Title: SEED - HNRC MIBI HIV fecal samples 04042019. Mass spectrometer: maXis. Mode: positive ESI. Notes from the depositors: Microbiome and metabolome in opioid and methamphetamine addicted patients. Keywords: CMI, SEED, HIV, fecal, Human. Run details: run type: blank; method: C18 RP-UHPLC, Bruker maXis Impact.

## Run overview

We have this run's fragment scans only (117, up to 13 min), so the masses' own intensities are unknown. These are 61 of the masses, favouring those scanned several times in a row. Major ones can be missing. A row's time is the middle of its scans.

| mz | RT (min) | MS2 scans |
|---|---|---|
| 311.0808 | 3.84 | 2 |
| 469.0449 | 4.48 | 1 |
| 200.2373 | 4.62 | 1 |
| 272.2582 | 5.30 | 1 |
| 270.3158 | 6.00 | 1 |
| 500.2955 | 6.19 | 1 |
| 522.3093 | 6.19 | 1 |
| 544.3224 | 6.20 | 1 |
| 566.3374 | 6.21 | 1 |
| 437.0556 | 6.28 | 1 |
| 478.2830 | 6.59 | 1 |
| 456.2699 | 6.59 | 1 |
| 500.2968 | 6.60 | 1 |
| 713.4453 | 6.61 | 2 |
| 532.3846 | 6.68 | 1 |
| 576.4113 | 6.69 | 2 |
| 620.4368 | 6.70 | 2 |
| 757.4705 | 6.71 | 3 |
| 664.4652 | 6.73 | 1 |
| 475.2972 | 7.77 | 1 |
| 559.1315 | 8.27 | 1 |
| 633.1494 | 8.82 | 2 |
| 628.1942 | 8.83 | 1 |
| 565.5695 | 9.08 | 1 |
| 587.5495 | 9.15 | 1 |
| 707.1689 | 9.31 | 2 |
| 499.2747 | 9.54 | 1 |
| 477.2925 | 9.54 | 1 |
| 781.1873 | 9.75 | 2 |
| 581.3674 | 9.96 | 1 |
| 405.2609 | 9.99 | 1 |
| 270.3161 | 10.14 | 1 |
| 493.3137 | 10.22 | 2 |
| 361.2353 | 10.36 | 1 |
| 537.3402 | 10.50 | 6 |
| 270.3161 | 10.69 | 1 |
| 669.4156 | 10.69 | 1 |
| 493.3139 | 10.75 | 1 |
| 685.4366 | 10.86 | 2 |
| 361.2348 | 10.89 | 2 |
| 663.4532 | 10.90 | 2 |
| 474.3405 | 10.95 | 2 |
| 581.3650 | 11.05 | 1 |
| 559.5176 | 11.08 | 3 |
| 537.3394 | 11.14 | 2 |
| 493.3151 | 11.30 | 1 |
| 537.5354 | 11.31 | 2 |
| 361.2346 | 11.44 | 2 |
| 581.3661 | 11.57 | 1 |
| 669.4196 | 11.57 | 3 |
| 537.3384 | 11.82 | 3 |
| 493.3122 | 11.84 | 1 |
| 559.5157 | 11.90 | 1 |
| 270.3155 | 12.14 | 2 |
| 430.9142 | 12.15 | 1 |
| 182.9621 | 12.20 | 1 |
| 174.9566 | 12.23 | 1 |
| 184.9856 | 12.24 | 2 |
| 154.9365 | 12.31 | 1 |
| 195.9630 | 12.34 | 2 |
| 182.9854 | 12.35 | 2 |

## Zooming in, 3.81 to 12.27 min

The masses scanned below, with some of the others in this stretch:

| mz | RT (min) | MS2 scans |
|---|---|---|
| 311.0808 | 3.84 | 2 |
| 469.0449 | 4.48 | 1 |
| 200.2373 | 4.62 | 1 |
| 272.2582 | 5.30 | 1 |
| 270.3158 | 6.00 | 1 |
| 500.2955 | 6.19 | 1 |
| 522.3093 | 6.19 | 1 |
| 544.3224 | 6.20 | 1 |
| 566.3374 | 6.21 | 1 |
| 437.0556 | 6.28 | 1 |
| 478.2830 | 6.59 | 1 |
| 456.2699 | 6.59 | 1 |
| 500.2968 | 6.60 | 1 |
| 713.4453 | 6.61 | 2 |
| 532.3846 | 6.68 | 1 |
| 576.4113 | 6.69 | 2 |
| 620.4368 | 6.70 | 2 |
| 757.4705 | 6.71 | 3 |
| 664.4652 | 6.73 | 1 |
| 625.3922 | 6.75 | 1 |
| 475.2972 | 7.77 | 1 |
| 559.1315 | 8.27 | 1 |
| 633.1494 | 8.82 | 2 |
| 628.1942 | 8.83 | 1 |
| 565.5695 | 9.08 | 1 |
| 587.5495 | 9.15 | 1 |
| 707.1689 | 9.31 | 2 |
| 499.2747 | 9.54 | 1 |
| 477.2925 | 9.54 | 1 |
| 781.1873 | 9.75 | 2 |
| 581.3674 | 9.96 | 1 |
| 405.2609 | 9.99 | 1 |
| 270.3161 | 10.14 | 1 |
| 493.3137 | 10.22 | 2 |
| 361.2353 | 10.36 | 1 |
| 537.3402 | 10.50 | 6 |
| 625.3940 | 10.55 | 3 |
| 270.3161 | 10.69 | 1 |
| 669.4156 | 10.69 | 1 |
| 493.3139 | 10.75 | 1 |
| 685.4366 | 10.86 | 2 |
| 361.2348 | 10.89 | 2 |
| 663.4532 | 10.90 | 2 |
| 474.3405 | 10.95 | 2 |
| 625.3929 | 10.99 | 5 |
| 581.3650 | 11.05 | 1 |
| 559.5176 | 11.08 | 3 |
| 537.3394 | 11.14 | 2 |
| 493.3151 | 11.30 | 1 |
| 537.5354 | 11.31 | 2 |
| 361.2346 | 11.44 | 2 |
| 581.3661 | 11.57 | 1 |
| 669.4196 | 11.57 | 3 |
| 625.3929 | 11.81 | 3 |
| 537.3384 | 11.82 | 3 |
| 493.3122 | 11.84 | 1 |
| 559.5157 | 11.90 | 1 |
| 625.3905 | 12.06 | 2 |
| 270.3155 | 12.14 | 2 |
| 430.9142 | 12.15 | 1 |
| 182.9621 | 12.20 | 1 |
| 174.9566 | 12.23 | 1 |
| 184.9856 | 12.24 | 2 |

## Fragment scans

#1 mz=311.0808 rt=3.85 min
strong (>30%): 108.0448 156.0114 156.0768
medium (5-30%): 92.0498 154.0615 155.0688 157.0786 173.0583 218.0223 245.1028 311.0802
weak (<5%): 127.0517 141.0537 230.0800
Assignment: Likely Sulfadimethoxine, COc1cc(NS(=O)(=O)c2ccc(N)cc2)nc(OC)n1 (C12H14N4O4S, [M+H]+). Class: Benzene and substituted derivatives.
Structure candidates for C12H14N4O4S [M+H]+, most likely first: 79% Sulfadimethoxine, COc1cc(NS(=O)(=O)c2ccc(N)cc2)nc(OC)n1; 9% sulphamoprine, COc1cc(OC)nc(NS(=O)(=O)c2ccc(N)cc2)n1; 5% Sulfadoxine, COc1ncnc(NS(=O)(=O)c2ccc(N)cc2)c1OC; 7% none of these
Peak assignments: 92.0498 C6H6N+ (piece *c1ccc(N)cc1); 108.0448 C6H6NO+; 141.0537 C7H9O3+; 154.0615 C6H8N3O2+ (piece *Nc1cc(OC)nc(OC)n1); 156.0114 C6H6NO2S+ (piece *S(=O)(=O)c1ccc(N)cc1); 156.0768 C6H10N3O2+ (piece *Nc1cc(OC)nc(OC)n1); 218.0223 C6H8N3O4S+ (piece *S(=O)(=O)Nc1cc(OC)nc(OC)n1); 245.1028 C12H13N4O2+; 311.0802 precursor

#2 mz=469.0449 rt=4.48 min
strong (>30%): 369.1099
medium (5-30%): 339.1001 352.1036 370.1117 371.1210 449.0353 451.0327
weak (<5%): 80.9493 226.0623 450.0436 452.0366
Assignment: Neutral losses: H2O to 451.0327, HF to 449.0353.

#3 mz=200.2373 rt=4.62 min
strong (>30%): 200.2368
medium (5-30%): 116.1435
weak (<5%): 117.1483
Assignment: Composition C13H30N+; not identified further.
Peak assignments: 116.1435 C7H18N+; 200.2368 precursor

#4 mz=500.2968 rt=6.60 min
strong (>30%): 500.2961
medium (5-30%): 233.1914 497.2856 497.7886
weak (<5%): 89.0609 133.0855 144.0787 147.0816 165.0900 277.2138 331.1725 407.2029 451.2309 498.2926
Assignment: Not annotated.

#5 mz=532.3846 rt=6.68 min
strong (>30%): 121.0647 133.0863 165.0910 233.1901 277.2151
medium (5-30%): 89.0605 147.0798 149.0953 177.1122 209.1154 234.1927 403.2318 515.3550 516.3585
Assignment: Likely CC(C)(C)CC(C)(C)c1ccc(OCCOCCOCCOCCOCCOCCOCCO)cc1 (C28H50O8, [M+NH4]+).
Structure candidates for C28H50O8 [M+NH4]+, most likely first: 76% CC(C)(C)CC(C)(C)c1ccc(OCCOCCOCCOCCOCCOCCOCCO)cc1; 24% none of these
Peak assignments: 121.0647 C8H9O+; 147.0798 C10H11O+; 149.0953 C10H13O+; 165.0910 C10H13O2+; 209.1154 C12H17O3+; 233.1901 C16H25O+ (piece *CCOc1ccc(C(C)(C)CC(C)(C)C)cc1); 277.2151 C18H29O2+ (piece *CCOCCOc1ccc(C(C)(C)CC(C)(C)C)cc1); 403.2318 C20H35O8+ (piece *c1ccc(OCCOCCOCCOCCOCCOCCOCCO)cc1); 515.3550 C28H51O8+

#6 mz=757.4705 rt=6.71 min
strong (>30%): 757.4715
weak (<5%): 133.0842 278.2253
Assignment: Best ion formula, uncertain: C38H70NaO13+. This ion alone may not settle the call.

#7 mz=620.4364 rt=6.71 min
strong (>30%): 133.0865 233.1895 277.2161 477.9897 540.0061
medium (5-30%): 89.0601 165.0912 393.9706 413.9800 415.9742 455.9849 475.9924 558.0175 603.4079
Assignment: Composition C32H62NO10+; not identified further. Some main peaks are unassigned, so the spectrum may be mixed.

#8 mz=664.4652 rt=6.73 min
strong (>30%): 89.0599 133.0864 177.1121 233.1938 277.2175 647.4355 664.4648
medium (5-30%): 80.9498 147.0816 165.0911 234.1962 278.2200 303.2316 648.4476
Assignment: [M+NH4]+ of C34H62O11; best candidate, uncertain: Oxtoxynol-10, CC(C)(C)CC(C)(C)c1ccc(OCCOCCOCCOCCOCCOCCOCCOCCOCCOCCO)cc1.
Structure candidates for C34H62O11 [M+NH4]+, most likely first: 57% Oxtoxynol-10, CC(C)(C)CC(C)(C)c1ccc(OCCOCCOCCOCCOCCOCCOCCOCCOCCOCCO)cc1; 10% CCCCCCCCc1ccc(OCCOCCOCCOCCOCCOCCOCCOCCOCCOCCO)cc1; 4% CCCCCC(C)(C)c1ccc(OCCOCCOCCOCCOCCOCCOCCOCCOCCOCCO)cc1; 29% none of these
Peak assignments: 89.0599 C4H9O2+; 133.0864 C6H13O3+; 147.0816 C10H11O+; 165.0911 C10H13O2+; 177.1121 C8H17O4+; 277.2175 C18H29O2+; 303.2316 C20H31O2+; 647.4355 C34H63O11+; 664.4648 precursor

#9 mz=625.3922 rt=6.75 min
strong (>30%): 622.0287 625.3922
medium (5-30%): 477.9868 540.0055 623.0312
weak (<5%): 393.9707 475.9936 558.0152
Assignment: Composition C32H58NaO10+; not identified further. This ion alone may not settle the call. Some main peaks are unassigned, so the spectrum may be mixed.

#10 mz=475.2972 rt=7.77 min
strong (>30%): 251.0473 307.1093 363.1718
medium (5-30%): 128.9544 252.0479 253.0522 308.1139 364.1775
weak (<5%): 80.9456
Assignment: Likely formula C28H43O4P ([M+H]+, ion C28H44O4P+).
Peak assignments: 307.1093 C16H20O4P+; 363.1718 C20H28O4P+

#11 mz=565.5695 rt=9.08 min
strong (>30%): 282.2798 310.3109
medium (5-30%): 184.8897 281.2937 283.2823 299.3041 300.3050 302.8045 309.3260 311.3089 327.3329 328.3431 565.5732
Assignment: Likely N-[2-(hexadecanoylamino)ethyl]octadecanamide, CCCCCCCCCCCCCCCCCC(=O)NCCNC(=O)CCCCCCCCCCCCCCC or a close isomer (C36H72N2O2, [M+H]+). Class: Fatty Acyls.
Peak assignments: 281.2937 C18H37N2+; 282.2798 C18H36NO+; 299.3041 C18H39N2O+; 309.3260 C20H41N2+; 310.3109 C20H40NO+

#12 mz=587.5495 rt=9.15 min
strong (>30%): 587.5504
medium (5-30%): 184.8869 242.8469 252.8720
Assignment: Elutes with scan 11, and the two masses fit one molecule, C36H72N2O2, as [M+H]+ there and [M+Na]+ here. The ion is then C36H72N2NaO2+.

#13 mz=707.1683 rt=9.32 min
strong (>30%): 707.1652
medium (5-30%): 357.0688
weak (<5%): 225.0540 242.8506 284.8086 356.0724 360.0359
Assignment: Reads as siloxane background ion. A better scan would help confirm this.

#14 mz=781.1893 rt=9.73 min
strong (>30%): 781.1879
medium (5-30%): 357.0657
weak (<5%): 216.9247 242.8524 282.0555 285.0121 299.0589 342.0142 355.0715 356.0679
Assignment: Reads as siloxane background ion. A better scan would help confirm this.

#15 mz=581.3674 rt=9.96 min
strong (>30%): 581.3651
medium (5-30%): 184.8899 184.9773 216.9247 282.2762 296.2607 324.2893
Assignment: Composition C30H54NaO9+; not identified further. This ion alone may not settle the call.

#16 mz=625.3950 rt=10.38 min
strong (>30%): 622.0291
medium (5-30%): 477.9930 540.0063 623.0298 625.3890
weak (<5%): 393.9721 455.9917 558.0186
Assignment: Best ion formula, uncertain: C32H58NaO10+. This ion alone may not settle the call. Some main peaks are unassigned, so the spectrum may be mixed.

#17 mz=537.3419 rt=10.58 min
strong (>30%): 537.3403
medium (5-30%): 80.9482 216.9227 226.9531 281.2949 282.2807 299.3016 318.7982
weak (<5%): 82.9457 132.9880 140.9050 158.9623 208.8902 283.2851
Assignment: Best ion formula, uncertain: C28H50NaO8+. This ion alone may not settle the call.

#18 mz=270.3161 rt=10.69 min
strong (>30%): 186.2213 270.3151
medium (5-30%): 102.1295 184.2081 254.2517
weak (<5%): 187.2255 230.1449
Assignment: Composition C18H40N+; not identified further. A better scan would help confirm this.

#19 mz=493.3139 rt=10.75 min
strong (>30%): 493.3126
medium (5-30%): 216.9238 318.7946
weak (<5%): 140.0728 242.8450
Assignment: Composition C26H46NaO7+; not identified further. This ion alone may not settle the call.

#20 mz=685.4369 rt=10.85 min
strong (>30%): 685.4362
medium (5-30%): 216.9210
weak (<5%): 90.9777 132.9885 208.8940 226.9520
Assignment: Composition C42H63NaO4P+; not identified further. This ion alone may not settle the call.

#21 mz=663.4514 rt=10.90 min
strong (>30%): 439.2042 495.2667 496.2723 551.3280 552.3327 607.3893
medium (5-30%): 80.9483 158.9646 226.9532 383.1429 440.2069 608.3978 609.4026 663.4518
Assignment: Neutral formula C42H63O4P ([M+H]+); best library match Tris(2,4-di-tert-butylphenyl)phosphate, SMILES CC(C)(C)c1ccc(OP(=O)(Oc2ccc(C(C)(C)C)cc2C(C)(C)C)Oc2ccc(C(C)(C)C)cc2C(C)(C)C)c(C(C)(C)C)c1. Isomers are not excluded.
Peak assignments: 383.1429 C22H24O4P+; 439.2042 C26H32O4P+; 495.2667 C30H40O4P+; 551.3280 C34H48O4P+; 607.3893 C38H56O4P+; 663.4518 precursor

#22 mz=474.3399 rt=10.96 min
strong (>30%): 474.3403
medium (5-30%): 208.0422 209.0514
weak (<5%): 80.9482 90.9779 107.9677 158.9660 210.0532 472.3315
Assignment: Tentative formulas, best first: C23H49NNaO7+ 0.09.

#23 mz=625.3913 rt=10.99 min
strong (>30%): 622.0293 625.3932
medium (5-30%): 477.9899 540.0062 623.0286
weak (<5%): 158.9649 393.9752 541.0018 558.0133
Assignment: Composition C32H58NaO10+; not identified further. This ion alone may not settle the call. Some main peaks are unassigned, so the spectrum may be mixed.

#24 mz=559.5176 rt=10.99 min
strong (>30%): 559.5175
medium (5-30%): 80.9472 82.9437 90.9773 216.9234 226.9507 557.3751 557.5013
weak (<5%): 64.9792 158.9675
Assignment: Reads as inorganic or metal-containing ion.

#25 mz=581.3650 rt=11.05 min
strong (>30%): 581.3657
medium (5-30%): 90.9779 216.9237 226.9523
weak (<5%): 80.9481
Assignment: Composition C30H54NaO9+; not identified further. This ion alone may not settle the call.

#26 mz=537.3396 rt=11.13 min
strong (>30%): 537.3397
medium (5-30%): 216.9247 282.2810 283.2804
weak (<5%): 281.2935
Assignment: Best ion formula, uncertain: C28H50NaO8+. This ion alone may not settle the call.

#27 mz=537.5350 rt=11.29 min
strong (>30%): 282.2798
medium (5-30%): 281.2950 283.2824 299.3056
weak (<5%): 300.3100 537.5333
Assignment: [M+H]+ of C34H68N2O2; a weak lead is N-[2-(hexadecanoylamino)ethyl]hexadecanamide, CCCCCCCCCCCCCCCC(=O)NCCNC(=O)CCCCCCCCCCCCCCC or something close to it.
Peak assignments: 281.2950 C18H37N2+; 282.2798 C18H36NO+; 299.3056 C18H39N2O+; 537.5333 precursor

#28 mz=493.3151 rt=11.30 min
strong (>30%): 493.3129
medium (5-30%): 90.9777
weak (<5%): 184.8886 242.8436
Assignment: [M+Na]+ of C26H46O7; best candidate, uncertain: CC(C)(C)CC(C)(C)c1ccc(OCCOCCOCCOCCOCCOCCO)cc1. This ion alone may not settle the call.
Peak assignments: 90.9777 C3NaO2+; 493.3129 precursor

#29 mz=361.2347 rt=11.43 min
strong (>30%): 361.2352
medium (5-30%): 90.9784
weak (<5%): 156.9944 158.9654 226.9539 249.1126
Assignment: Best ion formula, uncertain: C20H34NaO4+.

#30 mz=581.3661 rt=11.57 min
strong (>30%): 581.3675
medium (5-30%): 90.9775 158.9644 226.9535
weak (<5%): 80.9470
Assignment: Composition C30H54NaO9+; not identified further. This ion alone may not settle the call.

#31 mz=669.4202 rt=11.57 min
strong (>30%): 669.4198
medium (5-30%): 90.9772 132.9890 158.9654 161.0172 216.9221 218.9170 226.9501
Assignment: Composition C34H62NaO11+; not identified further. This ion alone may not settle the call.

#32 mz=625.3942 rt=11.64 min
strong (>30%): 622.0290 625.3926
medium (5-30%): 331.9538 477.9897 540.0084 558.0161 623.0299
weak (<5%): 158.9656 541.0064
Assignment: Composition C32H58NaO10+; not identified further. This ion alone may not settle the call. Some main peaks are unassigned, so the spectrum may be mixed.

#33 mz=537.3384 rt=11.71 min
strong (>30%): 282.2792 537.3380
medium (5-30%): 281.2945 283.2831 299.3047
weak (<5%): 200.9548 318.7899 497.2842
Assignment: Best ion formula, uncertain: C28H50NaO8+. This ion alone may not settle the call.

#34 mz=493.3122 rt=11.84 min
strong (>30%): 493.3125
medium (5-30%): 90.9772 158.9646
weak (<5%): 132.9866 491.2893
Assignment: Composition C26H46NaO7+; not identified further. This ion alone may not settle the call.

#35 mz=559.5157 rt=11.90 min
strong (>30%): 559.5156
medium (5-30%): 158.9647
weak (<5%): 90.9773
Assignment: Reads as inorganic or metal-containing ion. A better scan would help confirm this.

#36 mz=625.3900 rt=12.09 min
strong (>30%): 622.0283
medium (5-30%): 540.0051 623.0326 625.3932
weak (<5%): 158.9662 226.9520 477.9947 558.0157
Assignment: Composition C32H58NaO10+; not identified further. This ion alone may not settle the call. Some main peaks are unassigned, so the spectrum may be mixed.

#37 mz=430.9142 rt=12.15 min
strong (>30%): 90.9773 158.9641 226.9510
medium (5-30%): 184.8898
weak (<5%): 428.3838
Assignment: Reads as salt cluster ion.

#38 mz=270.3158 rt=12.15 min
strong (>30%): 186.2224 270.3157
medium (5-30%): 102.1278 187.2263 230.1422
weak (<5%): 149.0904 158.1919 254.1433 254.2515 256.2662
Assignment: Composition C18H40N+; not identified further. Class: Organonitrogen compounds. A better scan would help confirm this.
Peak assignments: 102.1278 C6H16N+; 186.2224 C12H28N+; 270.3157 precursor

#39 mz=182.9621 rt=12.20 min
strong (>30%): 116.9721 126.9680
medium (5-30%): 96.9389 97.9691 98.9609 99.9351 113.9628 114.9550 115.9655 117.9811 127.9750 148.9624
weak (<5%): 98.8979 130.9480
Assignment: Reads as inorganic or metal-containing ion.

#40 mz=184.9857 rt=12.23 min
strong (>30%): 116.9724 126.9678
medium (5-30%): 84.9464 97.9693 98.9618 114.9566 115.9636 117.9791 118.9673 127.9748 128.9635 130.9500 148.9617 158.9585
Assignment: Reads as inorganic or metal-containing ion.

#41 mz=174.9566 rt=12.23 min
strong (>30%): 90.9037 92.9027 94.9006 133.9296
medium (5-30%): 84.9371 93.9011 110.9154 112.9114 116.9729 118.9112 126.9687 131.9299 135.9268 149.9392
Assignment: Reads as inorganic or metal-containing ion.

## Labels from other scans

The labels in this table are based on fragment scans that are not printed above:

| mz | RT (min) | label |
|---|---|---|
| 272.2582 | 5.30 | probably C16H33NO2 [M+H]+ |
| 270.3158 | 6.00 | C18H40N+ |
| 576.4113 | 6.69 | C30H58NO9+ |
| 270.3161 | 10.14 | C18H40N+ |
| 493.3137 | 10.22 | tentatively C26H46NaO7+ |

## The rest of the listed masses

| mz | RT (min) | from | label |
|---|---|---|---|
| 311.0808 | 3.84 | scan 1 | likely Sulfadimethoxine, C12H14N4O4S [M+H]+, often an added standard |
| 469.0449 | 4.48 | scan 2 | unknown |
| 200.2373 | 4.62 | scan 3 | C13H30N+ |
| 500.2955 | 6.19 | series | probably an ethoxylated polymer, one of a series with steps of C2H4O |
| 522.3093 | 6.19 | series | probably an ethoxylated polymer, one of a series with steps of C2H4O |
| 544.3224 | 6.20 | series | probably an ethoxylated polymer, one of a series with steps of C2H4O |
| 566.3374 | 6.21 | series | probably an ethoxylated polymer, one of a series with steps of C2H4O |
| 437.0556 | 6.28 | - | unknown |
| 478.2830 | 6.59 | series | probably an ethoxylated polymer, one of a series with steps of C2H4O |
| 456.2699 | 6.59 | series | probably an ethoxylated polymer, one of a series with steps of C2H4O |
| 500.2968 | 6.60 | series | probably an ethoxylated polymer, one of a series with steps of C2H4O |
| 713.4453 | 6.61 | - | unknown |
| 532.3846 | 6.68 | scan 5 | likely CC(C)(C)CC(C)(C)c1ccc(OCCOCCOCCOCCOCCOCCOCCO)cc1, C28H50O8 [M+NH4]+, usually a lab contaminant |
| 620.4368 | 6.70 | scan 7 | probably C32H62NO10+ (the spectrum may be mixed) |
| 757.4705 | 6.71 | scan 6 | tentatively C38H70NaO13+ |
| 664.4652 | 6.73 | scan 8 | tentatively Oxtoxynol-10, C34H62O11 [M+NH4]+, usually a lab contaminant |
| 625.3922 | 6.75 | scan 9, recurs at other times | probably C32H58NaO10+ (the spectrum may be mixed) (perhaps background, or a peak's tail) |
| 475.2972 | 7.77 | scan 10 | probably C28H43O4P [M+H]+ |
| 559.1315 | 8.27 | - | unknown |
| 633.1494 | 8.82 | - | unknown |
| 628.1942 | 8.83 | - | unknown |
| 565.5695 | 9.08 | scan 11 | likely N-[2-(hexadecanoylamino)ethyl]octadecanamide or an isomer, C36H72N2O2 [M+H]+, usually a lab contaminant |
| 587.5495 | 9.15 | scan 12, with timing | probably [M+Na]+ of the molecule that gives 565.5695 (likely N-[2-(hexadecanoylamino)ethyl]octadecanamide or an isomer), usually a lab contaminant |
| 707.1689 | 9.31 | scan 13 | probably a siloxane background ion |
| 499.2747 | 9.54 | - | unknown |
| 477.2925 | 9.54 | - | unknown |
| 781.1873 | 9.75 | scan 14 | probably a siloxane background ion |
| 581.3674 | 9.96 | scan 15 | probably C30H54NaO9+ |
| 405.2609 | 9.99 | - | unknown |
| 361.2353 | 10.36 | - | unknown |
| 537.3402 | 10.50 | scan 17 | tentatively C28H50NaO8+ |
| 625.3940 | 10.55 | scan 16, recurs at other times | tentatively C32H58NaO10+ (the spectrum may be mixed) (perhaps background, or a peak's tail) |
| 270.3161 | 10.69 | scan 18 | probably C18H40N+ |
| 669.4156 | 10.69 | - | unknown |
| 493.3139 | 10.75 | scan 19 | probably C26H46NaO7+ |
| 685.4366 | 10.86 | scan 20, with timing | probably [M+Na]+ of the molecule that gives 663.4532 (putatively Tris(2,4-di-tert-butylphenyl)phosphate), usually a lab contaminant |
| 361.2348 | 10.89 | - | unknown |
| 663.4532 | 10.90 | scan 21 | putatively Tris(2,4-di-tert-butylphenyl)phosphate, C42H63O4P [M+H]+, usually a lab contaminant |
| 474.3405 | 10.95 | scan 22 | unknown |
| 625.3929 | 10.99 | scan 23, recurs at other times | probably C32H58NaO10+ (the spectrum may be mixed) (perhaps background, or a peak's tail) |
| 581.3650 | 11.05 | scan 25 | probably C30H54NaO9+ |
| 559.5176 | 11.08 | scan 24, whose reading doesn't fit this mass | unknown |
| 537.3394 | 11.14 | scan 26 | tentatively C28H50NaO8+ |
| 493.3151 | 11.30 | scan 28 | tentatively CC(C)(C)CC(C)(C)c1ccc(OCCOCCOCCOCCOCCOCCO)cc1, C26H46O7 [M+Na]+, usually a lab contaminant |
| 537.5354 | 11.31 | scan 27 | tentatively N-[2-(hexadecanoylamino)ethyl]hexadecanamide or an isomer, C34H68N2O2 [M+H]+, usually a lab contaminant |
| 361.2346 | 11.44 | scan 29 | tentatively C20H34NaO4+ |
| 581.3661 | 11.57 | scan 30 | probably C30H54NaO9+ |
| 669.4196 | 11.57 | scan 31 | probably C34H62NaO11+ |
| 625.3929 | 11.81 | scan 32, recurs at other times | probably C32H58NaO10+ (the spectrum may be mixed) (perhaps background, or a peak's tail) |
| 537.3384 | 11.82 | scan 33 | tentatively C28H50NaO8+ |
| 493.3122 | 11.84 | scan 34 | probably C26H46NaO7+ |
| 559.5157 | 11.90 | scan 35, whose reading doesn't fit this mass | unknown |
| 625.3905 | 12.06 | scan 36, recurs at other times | probably C32H58NaO10+ (the spectrum may be mixed) (perhaps background, or a peak's tail) |
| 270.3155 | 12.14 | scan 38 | probably C18H40N+ |
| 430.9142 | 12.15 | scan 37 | probably a salt cluster ion |
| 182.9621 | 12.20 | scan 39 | probably an inorganic or metal-containing ion |
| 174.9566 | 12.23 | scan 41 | probably an inorganic or metal-containing ion |
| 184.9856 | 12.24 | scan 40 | probably an inorganic or metal-containing ion |

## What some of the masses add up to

- At 9.08 min, 2 masses probably come from one molecule, likely N-[2-(hexadecanoylamino)ethyl]octadecanamide or an isomer (C36H72N2O2), usually a lab contaminant: 565.5695 [M+H]+ and 587.5495 [M+Na]+.
- At 10.90 min, 2 masses probably come from one molecule, putatively Tris(2,4-di-tert-butylphenyl)phosphate (C42H63O4P), usually a lab contaminant: 663.4532 [M+H]+ and 685.4366 [M+Na]+.